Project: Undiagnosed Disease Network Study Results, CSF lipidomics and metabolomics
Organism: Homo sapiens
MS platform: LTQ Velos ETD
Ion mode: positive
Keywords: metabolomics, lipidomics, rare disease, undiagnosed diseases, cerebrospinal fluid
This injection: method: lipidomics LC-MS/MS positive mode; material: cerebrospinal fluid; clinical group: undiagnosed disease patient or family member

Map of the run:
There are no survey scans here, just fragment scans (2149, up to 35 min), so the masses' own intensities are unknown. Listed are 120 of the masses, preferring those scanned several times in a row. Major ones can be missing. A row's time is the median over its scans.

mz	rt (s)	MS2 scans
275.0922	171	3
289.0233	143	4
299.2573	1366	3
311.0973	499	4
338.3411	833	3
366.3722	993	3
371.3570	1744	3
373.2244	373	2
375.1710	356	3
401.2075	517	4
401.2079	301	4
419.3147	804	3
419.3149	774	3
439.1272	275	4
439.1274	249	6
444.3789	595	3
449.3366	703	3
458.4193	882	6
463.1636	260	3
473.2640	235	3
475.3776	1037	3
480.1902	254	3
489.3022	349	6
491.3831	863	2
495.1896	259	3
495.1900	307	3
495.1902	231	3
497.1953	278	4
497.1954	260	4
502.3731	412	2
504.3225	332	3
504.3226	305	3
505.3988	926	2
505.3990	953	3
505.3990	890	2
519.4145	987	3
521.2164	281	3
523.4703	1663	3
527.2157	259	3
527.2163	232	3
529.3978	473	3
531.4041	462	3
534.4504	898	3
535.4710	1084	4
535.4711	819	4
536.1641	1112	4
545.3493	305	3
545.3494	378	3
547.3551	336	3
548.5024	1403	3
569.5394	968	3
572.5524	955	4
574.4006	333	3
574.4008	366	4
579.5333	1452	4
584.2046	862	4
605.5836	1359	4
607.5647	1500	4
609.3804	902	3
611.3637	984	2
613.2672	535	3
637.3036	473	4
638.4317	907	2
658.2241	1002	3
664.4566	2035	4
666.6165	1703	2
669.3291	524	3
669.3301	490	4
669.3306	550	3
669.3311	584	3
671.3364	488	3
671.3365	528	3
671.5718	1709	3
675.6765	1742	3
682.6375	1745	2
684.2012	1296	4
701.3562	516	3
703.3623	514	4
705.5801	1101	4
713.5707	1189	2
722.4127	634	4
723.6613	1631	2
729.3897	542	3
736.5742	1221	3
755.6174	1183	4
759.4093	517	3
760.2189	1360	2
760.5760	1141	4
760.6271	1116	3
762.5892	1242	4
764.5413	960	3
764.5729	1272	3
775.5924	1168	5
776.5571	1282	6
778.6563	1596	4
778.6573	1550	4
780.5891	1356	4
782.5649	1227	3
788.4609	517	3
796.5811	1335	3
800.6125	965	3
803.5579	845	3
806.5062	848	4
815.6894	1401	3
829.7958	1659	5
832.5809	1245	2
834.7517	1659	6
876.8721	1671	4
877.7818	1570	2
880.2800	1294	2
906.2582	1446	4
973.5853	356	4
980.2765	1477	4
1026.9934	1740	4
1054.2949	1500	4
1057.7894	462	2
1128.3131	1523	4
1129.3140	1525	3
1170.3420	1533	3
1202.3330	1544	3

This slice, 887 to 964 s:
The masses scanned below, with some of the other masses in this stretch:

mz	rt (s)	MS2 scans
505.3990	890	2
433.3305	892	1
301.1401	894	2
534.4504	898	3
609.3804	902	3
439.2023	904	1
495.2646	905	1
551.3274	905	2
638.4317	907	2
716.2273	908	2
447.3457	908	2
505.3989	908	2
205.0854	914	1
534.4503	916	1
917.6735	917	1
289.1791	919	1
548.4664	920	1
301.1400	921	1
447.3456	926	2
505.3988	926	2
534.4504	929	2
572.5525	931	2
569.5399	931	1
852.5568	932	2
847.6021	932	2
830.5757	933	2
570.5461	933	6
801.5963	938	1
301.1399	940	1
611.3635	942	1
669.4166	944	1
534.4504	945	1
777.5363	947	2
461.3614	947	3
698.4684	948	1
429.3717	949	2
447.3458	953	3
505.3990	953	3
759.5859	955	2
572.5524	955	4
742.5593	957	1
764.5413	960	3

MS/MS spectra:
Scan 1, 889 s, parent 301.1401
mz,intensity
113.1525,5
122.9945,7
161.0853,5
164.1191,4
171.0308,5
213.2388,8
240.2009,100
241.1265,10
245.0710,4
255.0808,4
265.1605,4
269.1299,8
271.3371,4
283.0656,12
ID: Composition C16H22NaO4+; not identified further. Another ion of the same compound would help confirm this.

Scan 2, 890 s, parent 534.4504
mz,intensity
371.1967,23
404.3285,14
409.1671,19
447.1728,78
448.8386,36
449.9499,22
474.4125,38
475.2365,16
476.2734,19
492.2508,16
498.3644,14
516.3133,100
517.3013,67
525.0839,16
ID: Tentative composition C33H60NO4+. A better scan would help confirm this. Some main peaks are unassigned, so the spectrum may be mixed.

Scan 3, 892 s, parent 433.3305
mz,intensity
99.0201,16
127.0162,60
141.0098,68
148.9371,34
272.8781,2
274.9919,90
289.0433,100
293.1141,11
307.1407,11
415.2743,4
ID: Tentative composition C27H45O4+. A better scan would help confirm this. Some main peaks are unassigned, so the spectrum may be mixed.

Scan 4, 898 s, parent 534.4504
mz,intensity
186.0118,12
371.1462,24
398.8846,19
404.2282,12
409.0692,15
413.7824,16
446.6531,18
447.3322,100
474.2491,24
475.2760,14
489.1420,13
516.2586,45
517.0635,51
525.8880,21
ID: Tentative composition C33H60NO4+. Some main peaks are unassigned, so the spectrum may be mixed.

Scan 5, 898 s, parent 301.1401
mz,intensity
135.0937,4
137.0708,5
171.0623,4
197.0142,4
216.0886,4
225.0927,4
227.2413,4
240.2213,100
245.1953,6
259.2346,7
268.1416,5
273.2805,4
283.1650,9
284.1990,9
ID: Tentative composition C16H22NaO4+. A better scan would help confirm this.

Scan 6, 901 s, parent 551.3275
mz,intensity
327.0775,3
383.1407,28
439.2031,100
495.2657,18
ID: [M+H]+ of C34H47O4P; best candidate, uncertain: bis(2,4-ditert-butylphenyl) phenyl phosphate, CC(C)(C)c1ccc(OP(=O)(Oc2ccccc2)Oc2ccc(C(C)(C)C)cc2C(C)(C)C)c(C(C)(C)C)c1. Estimated probability 0.55. Likely class: Organic phosphoric acids and derivatives.
Structure candidates for C34H47O4P [M+H]+, most likely first:
bis(2,4-ditert-butylphenyl) phenyl phosphate, CC(C)(C)c1ccc(OP(=O)(Oc2ccccc2)Oc2ccc(C(C)(C)C)cc2C(C)(C)C)c(C(C)(C)C)c1 (0.55)
not listed (0.45)
Fragment ions:
495.2657: C30H40O4P+ loss of C4H8
439.2031: C26H32O4P+ loss of C8H16
383.1407: C22H24O4P+ loss of C12H24

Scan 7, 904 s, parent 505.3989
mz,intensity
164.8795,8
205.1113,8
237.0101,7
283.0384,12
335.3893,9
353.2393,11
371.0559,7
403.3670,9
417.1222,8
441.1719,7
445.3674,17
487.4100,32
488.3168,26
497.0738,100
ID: Tentative composition C30H53N2O4+. A better scan would help confirm this. Some main peaks are unassigned, so the spectrum may be mixed.

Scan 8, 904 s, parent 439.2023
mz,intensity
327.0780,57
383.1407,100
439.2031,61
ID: C26H32O4P+; most likely C26H31O4P as [M+H]+. No structure assigned. Estimated probability 0.78.
Fragment ions:
439.2031: C26H32O4P+ (precursor)
383.1407: C22H24O4P+ loss of C4H8
327.0780: C18H16O4P+ loss of C8H16

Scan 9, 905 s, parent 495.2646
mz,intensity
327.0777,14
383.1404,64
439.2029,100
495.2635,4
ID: [M+H]+ of C30H39O4P; best candidate, uncertain: tris(4-tert-butylphenyl) phosphate, CC(C)(C)c1ccc(OP(=O)(Oc2ccc(C(C)(C)C)cc2)Oc2ccc(C(C)(C)C)cc2)cc1. Estimated probability 0.53.
Structure candidates for C30H39O4P [M+H]+, most likely first:
tris(4-tert-butylphenyl) phosphate, CC(C)(C)c1ccc(OP(=O)(Oc2ccc(C(C)(C)C)cc2)Oc2ccc(C(C)(C)C)cc2)cc1 (0.53)
Tris(tert-butylphenyl) phosphate, CC(C)(C)c1ccccc1OP(=O)(Oc1ccccc1C(C)(C)C)Oc1ccccc1C(C)(C)C (0.09)
tris[4-(2-methylpropyl)phenyl] phosphate, CC(C)Cc1ccc(OP(=O)(Oc2ccc(CC(C)C)cc2)Oc2ccc(CC(C)C)cc2)cc1 (0.06)
not listed (0.32)
Fragment ions:
495.2635: C30H40O4P+ (precursor)
439.2029: C26H32O4P+ loss of C4H8
383.1404: C22H24O4P+ loss of C8H16
327.0777: C18H16O4P+ loss of C12H24

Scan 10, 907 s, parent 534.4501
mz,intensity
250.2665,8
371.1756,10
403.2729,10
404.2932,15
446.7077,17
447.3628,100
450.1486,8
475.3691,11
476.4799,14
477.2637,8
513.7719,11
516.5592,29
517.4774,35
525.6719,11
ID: Tentative composition C33H60NO4+. A better scan would help confirm this. Some main peaks are unassigned, so the spectrum may be mixed.

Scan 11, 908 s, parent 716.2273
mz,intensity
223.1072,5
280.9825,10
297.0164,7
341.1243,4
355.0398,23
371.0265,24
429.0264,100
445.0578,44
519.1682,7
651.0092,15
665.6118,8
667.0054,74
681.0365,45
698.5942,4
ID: Likely siloxane background ion. A better scan would help confirm this. Estimated probability 0.93.

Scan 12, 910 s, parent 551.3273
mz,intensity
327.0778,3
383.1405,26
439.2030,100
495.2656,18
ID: [M+H]+ of C34H47O4P; best candidate, uncertain: bis(2,4-ditert-butylphenyl) phenyl phosphate, CC(C)(C)c1ccc(OP(=O)(Oc2ccccc2)Oc2ccc(C(C)(C)C)cc2C(C)(C)C)c(C(C)(C)C)c1. Estimated probability 0.55.
Structure candidates for C34H47O4P [M+H]+, most likely first:
bis(2,4-ditert-butylphenyl) phenyl phosphate, CC(C)(C)c1ccc(OP(=O)(Oc2ccccc2)Oc2ccc(C(C)(C)C)cc2C(C)(C)C)c(C(C)(C)C)c1 (0.55)
not listed (0.45)
Fragment ions:
495.2656: C30H40O4P+ loss of C4H8
439.2030: C26H32O4P+ loss of C8H16
383.1405: C22H24O4P+ loss of C12H24

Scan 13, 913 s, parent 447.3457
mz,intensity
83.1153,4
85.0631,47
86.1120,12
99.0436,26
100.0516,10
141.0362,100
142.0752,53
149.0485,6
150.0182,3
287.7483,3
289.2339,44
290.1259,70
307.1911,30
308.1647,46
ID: Tentative composition C28H47O4+. A better scan would help confirm this. Some main peaks are unassigned, so the spectrum may be mixed.

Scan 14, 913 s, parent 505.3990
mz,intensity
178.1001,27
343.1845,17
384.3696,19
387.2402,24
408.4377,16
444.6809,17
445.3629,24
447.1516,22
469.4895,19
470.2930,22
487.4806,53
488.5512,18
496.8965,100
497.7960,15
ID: Tentative composition C30H53N2O4+. A better scan would help confirm this. Some main peaks are unassigned, so the spectrum may be mixed.

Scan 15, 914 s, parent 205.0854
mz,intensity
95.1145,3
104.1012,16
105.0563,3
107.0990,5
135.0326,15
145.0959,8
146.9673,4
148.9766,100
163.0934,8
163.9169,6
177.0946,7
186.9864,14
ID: Tentative composition C12H13O3+. A better scan would help confirm this. Some main peaks are unassigned, so the spectrum may be mixed.

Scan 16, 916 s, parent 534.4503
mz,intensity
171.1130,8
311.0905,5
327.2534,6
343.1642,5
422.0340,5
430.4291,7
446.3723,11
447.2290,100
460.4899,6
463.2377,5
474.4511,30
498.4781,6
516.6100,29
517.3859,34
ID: Tentative composition C33H60NO4+. A better scan would help confirm this. Some main peaks are unassigned, so the spectrum may be mixed.

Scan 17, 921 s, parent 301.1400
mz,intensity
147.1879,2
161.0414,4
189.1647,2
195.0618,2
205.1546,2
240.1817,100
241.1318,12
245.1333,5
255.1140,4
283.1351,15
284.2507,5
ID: Composition C16H22NaO4+; not identified further. Another ion of the same compound would help confirm this.

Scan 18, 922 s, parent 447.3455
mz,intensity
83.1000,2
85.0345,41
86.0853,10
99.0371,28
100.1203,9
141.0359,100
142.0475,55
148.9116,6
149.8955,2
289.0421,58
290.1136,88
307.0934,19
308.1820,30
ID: Tentative composition C28H47O4+. A better scan would help confirm this. Some main peaks are unassigned, so the spectrum may be mixed.

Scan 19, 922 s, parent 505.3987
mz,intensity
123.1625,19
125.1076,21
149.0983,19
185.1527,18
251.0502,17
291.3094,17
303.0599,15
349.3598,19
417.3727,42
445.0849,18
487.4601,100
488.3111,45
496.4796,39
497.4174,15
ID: Tentative composition C30H53N2O4+. A better scan would help confirm this. Some main peaks are unassigned, so the spectrum may be mixed.

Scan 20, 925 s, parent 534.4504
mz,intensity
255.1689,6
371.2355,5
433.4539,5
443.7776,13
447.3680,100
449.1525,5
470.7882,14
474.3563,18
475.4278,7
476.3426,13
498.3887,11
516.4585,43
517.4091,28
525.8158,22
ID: Tentative composition C33H60NO4+. A better scan would help confirm this.

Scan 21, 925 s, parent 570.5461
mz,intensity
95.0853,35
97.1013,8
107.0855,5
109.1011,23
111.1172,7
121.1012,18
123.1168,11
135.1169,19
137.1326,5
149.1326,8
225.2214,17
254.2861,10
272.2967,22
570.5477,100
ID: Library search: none. No formula scored well. Small ions: 149.1326 C11H17+, 137.1326 C10H17+, 135.1169 C10H15+, 123.1168 C9H15+, 121.1012 C9H13+, 111.1172 C8H15+, 109.1011 C8H13+, 107.0855 C8H11+, 97.1013 C7H13+, 95.0853 C7H11+.

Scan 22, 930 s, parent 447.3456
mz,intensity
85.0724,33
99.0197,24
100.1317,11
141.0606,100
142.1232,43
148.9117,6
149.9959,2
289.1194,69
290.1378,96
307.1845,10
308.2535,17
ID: Tentative composition C28H47O4+. A better scan would help confirm this. Some main peaks are unassigned, so the spectrum may be mixed.

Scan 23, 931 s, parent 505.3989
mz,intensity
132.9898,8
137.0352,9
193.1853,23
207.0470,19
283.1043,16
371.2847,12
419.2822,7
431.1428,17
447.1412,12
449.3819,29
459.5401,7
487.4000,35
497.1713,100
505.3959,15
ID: Tentative composition C30H53N2O4+. A better scan would help confirm this. Some main peaks are unassigned, so the spectrum may be mixed.

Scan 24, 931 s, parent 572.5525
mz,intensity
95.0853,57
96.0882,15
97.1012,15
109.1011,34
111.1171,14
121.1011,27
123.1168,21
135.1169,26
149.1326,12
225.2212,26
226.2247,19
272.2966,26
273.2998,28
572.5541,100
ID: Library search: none. No formula scored well. Small ions: 149.1326 C11H17+, 135.1169 C10H15+, 123.1168 C9H15+, 121.1011 C9H13+, 111.1171 C8H15+, 109.1011 C8H13+, 97.1012 C7H13+, 95.0853 C7H11+.

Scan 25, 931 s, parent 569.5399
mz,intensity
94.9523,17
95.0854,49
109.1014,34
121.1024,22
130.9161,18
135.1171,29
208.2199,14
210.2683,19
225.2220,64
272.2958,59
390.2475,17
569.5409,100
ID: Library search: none. Ranked ion formulas (unconfirmed): C38H69N2O+, score 0.49. Small ions: 135.1171 C10H15+, 109.1014 C8H13+, 95.0854 C7H11+.

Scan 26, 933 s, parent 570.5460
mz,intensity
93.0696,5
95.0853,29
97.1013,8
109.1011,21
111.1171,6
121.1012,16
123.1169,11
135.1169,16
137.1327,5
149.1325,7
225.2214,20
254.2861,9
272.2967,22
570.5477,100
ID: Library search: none. No formula scored well. Small ions: 149.1325 C11H17+, 137.1327 C10H17+, 135.1169 C10H15+, 123.1169 C9H15+, 121.1012 C9H13+, 111.1171 C8H15+, 109.1011 C8H13+, 97.1013 C7H13+, 95.0853 C7H11+, 93.0696 C7H9+.

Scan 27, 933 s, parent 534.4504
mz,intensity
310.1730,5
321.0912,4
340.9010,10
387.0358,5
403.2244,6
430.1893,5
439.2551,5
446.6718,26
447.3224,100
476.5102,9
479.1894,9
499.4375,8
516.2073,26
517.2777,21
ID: Tentative composition C33H60NO4+. A better scan would help confirm this. Some main peaks are unassigned, so the spectrum may be mixed.

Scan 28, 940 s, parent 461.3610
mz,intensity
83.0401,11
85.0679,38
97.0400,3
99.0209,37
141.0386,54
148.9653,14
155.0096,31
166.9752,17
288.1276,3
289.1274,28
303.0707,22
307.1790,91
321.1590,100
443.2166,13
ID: Composition C29H49O4+; not identified further. A better scan would help confirm this. Some main peaks are unassigned, so the spectrum may be mixed.

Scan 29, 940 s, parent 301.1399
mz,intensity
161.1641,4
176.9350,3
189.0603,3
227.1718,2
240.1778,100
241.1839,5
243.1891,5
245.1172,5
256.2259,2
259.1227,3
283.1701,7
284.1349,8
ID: Composition C16H22NaO4+; not identified further. Another ion of the same compound would help confirm this.

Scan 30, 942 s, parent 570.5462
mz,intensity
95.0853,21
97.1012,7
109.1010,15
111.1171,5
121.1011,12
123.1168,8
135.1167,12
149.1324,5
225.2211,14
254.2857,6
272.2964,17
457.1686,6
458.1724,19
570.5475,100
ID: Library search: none. No formula scored well. Small ions: 149.1324 C11H17+, 135.1167 C10H15+, 123.1168 C9H15+, 121.1011 C9H13+, 111.1171 C8H15+, 109.1010 C8H13+, 97.1012 C7H13+, 95.0853 C7H11+.

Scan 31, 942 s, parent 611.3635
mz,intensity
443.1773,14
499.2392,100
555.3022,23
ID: Tentative composition C40H52O3P+. Estimated probability 0.66. Likely class: Benzene and substituted derivatives.
Structure candidates for C40H51O3P [M+H]+, most likely first:
CC(C)(C)c1ccc(OP(Oc2ccc(-c3ccccc3)cc2)Oc2ccc(C(C)(C)C)cc2C(C)(C)C)c(C(C)(C)C)c1 (in silico) (0.10)
not listed (0.90)
Fragment ions:
555.3022: C36H44O3P+ loss of C4H8
499.2392: C32H36O3P+ loss of C8H16
443.1773: C28H28O3P+ loss of C12H24

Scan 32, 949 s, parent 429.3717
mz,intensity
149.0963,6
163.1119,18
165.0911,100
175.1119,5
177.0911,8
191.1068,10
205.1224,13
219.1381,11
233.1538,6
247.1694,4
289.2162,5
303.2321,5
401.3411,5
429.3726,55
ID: Composition C29H49O2+; not identified further. Estimated probability 0.98.
Fragment ions:
429.3726: C29H49O2+ (precursor)
401.3411: C27H45O2+ loss of C2H4
303.2321: C20H31O2+ loss of C9H18
289.2162: C19H29O2+ loss of C10H20
233.1538: C15H21O2+ loss of C14H28
219.1381: C14H19O2+
205.1224: C13H17O2+
191.1068: C12H15O2+
177.0911: C11H13O2+
175.1119: C12H15O+
165.0911: C10H13O2+
163.1119: C11H15O+
149.0963: C10H13O+

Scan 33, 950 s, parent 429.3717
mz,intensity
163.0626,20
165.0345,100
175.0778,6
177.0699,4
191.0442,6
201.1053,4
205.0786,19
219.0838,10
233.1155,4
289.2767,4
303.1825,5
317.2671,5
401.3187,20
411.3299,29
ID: Composition C29H49O2+; not identified further. A better scan would help confirm this.

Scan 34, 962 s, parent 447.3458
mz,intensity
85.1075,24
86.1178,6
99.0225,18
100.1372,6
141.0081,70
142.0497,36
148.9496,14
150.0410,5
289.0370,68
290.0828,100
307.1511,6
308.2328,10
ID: Tentative composition C28H47O4+. A better scan would help confirm this. Some main peaks are unassigned, so the spectrum may be mixed.

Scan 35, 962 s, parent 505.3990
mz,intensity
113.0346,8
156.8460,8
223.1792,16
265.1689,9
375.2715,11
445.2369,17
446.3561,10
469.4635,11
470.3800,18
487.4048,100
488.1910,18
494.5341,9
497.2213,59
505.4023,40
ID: Tentative composition C30H53N2O4+. A better scan would help confirm this. Some main peaks are unassigned, so the spectrum may be mixed.

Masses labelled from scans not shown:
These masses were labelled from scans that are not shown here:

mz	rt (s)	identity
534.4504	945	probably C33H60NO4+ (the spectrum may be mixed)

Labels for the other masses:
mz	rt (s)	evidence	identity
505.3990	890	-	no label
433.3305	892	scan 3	tentatively C27H45O4+ (the spectrum may be mixed)
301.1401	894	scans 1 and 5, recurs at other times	probably C16H22NaO4+ (perhaps background, or a peak's tail)
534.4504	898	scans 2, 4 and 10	tentatively C33H60NO4+ (the spectrum may be mixed)
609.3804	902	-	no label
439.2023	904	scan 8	probably C26H31O4P [M+H]+
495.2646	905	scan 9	tentatively tris(4-tert-butylphenyl) phosphate, C30H39O4P [M+H]+, usually a lab contaminant
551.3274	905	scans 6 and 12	tentatively bis(2,4-ditert-butylphenyl) phenyl phosphate, C34H47O4P [M+H]+, usually a lab contaminant
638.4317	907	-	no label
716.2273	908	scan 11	probably a siloxane background ion
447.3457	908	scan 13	tentatively C28H47O4+ (the spectrum may be mixed)
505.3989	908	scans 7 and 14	tentatively C30H53N2O4+ (the spectrum may be mixed)
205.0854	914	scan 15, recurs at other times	tentatively C12H13O3+ (the spectrum may be mixed) (perhaps background, or a peak's tail)
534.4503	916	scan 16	tentatively C33H60NO4+ (the spectrum may be mixed)
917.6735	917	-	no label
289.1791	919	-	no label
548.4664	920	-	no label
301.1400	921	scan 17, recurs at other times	probably C16H22NaO4+ (perhaps background, or a peak's tail)
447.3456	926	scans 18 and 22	tentatively C28H47O4+ (the spectrum may be mixed)
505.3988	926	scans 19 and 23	tentatively C30H53N2O4+ (the spectrum may be mixed)
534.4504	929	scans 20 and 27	tentatively C33H60NO4+
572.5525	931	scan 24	no label
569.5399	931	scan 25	no label
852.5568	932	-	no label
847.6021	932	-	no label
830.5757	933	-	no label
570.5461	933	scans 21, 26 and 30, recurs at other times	no label (perhaps background, or a peak's tail)
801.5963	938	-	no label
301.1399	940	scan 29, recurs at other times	probably C16H22NaO4+ (perhaps background, or a peak's tail)
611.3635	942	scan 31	tentatively C40H52O3P+
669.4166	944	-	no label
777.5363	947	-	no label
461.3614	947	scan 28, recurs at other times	probably C29H49O4+ (the spectrum may be mixed) (perhaps background, or a peak's tail)
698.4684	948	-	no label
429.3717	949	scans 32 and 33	C29H49O2+
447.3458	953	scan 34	tentatively C28H47O4+ (the spectrum may be mixed)
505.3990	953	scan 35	tentatively C30H53N2O4+ (the spectrum may be mixed)
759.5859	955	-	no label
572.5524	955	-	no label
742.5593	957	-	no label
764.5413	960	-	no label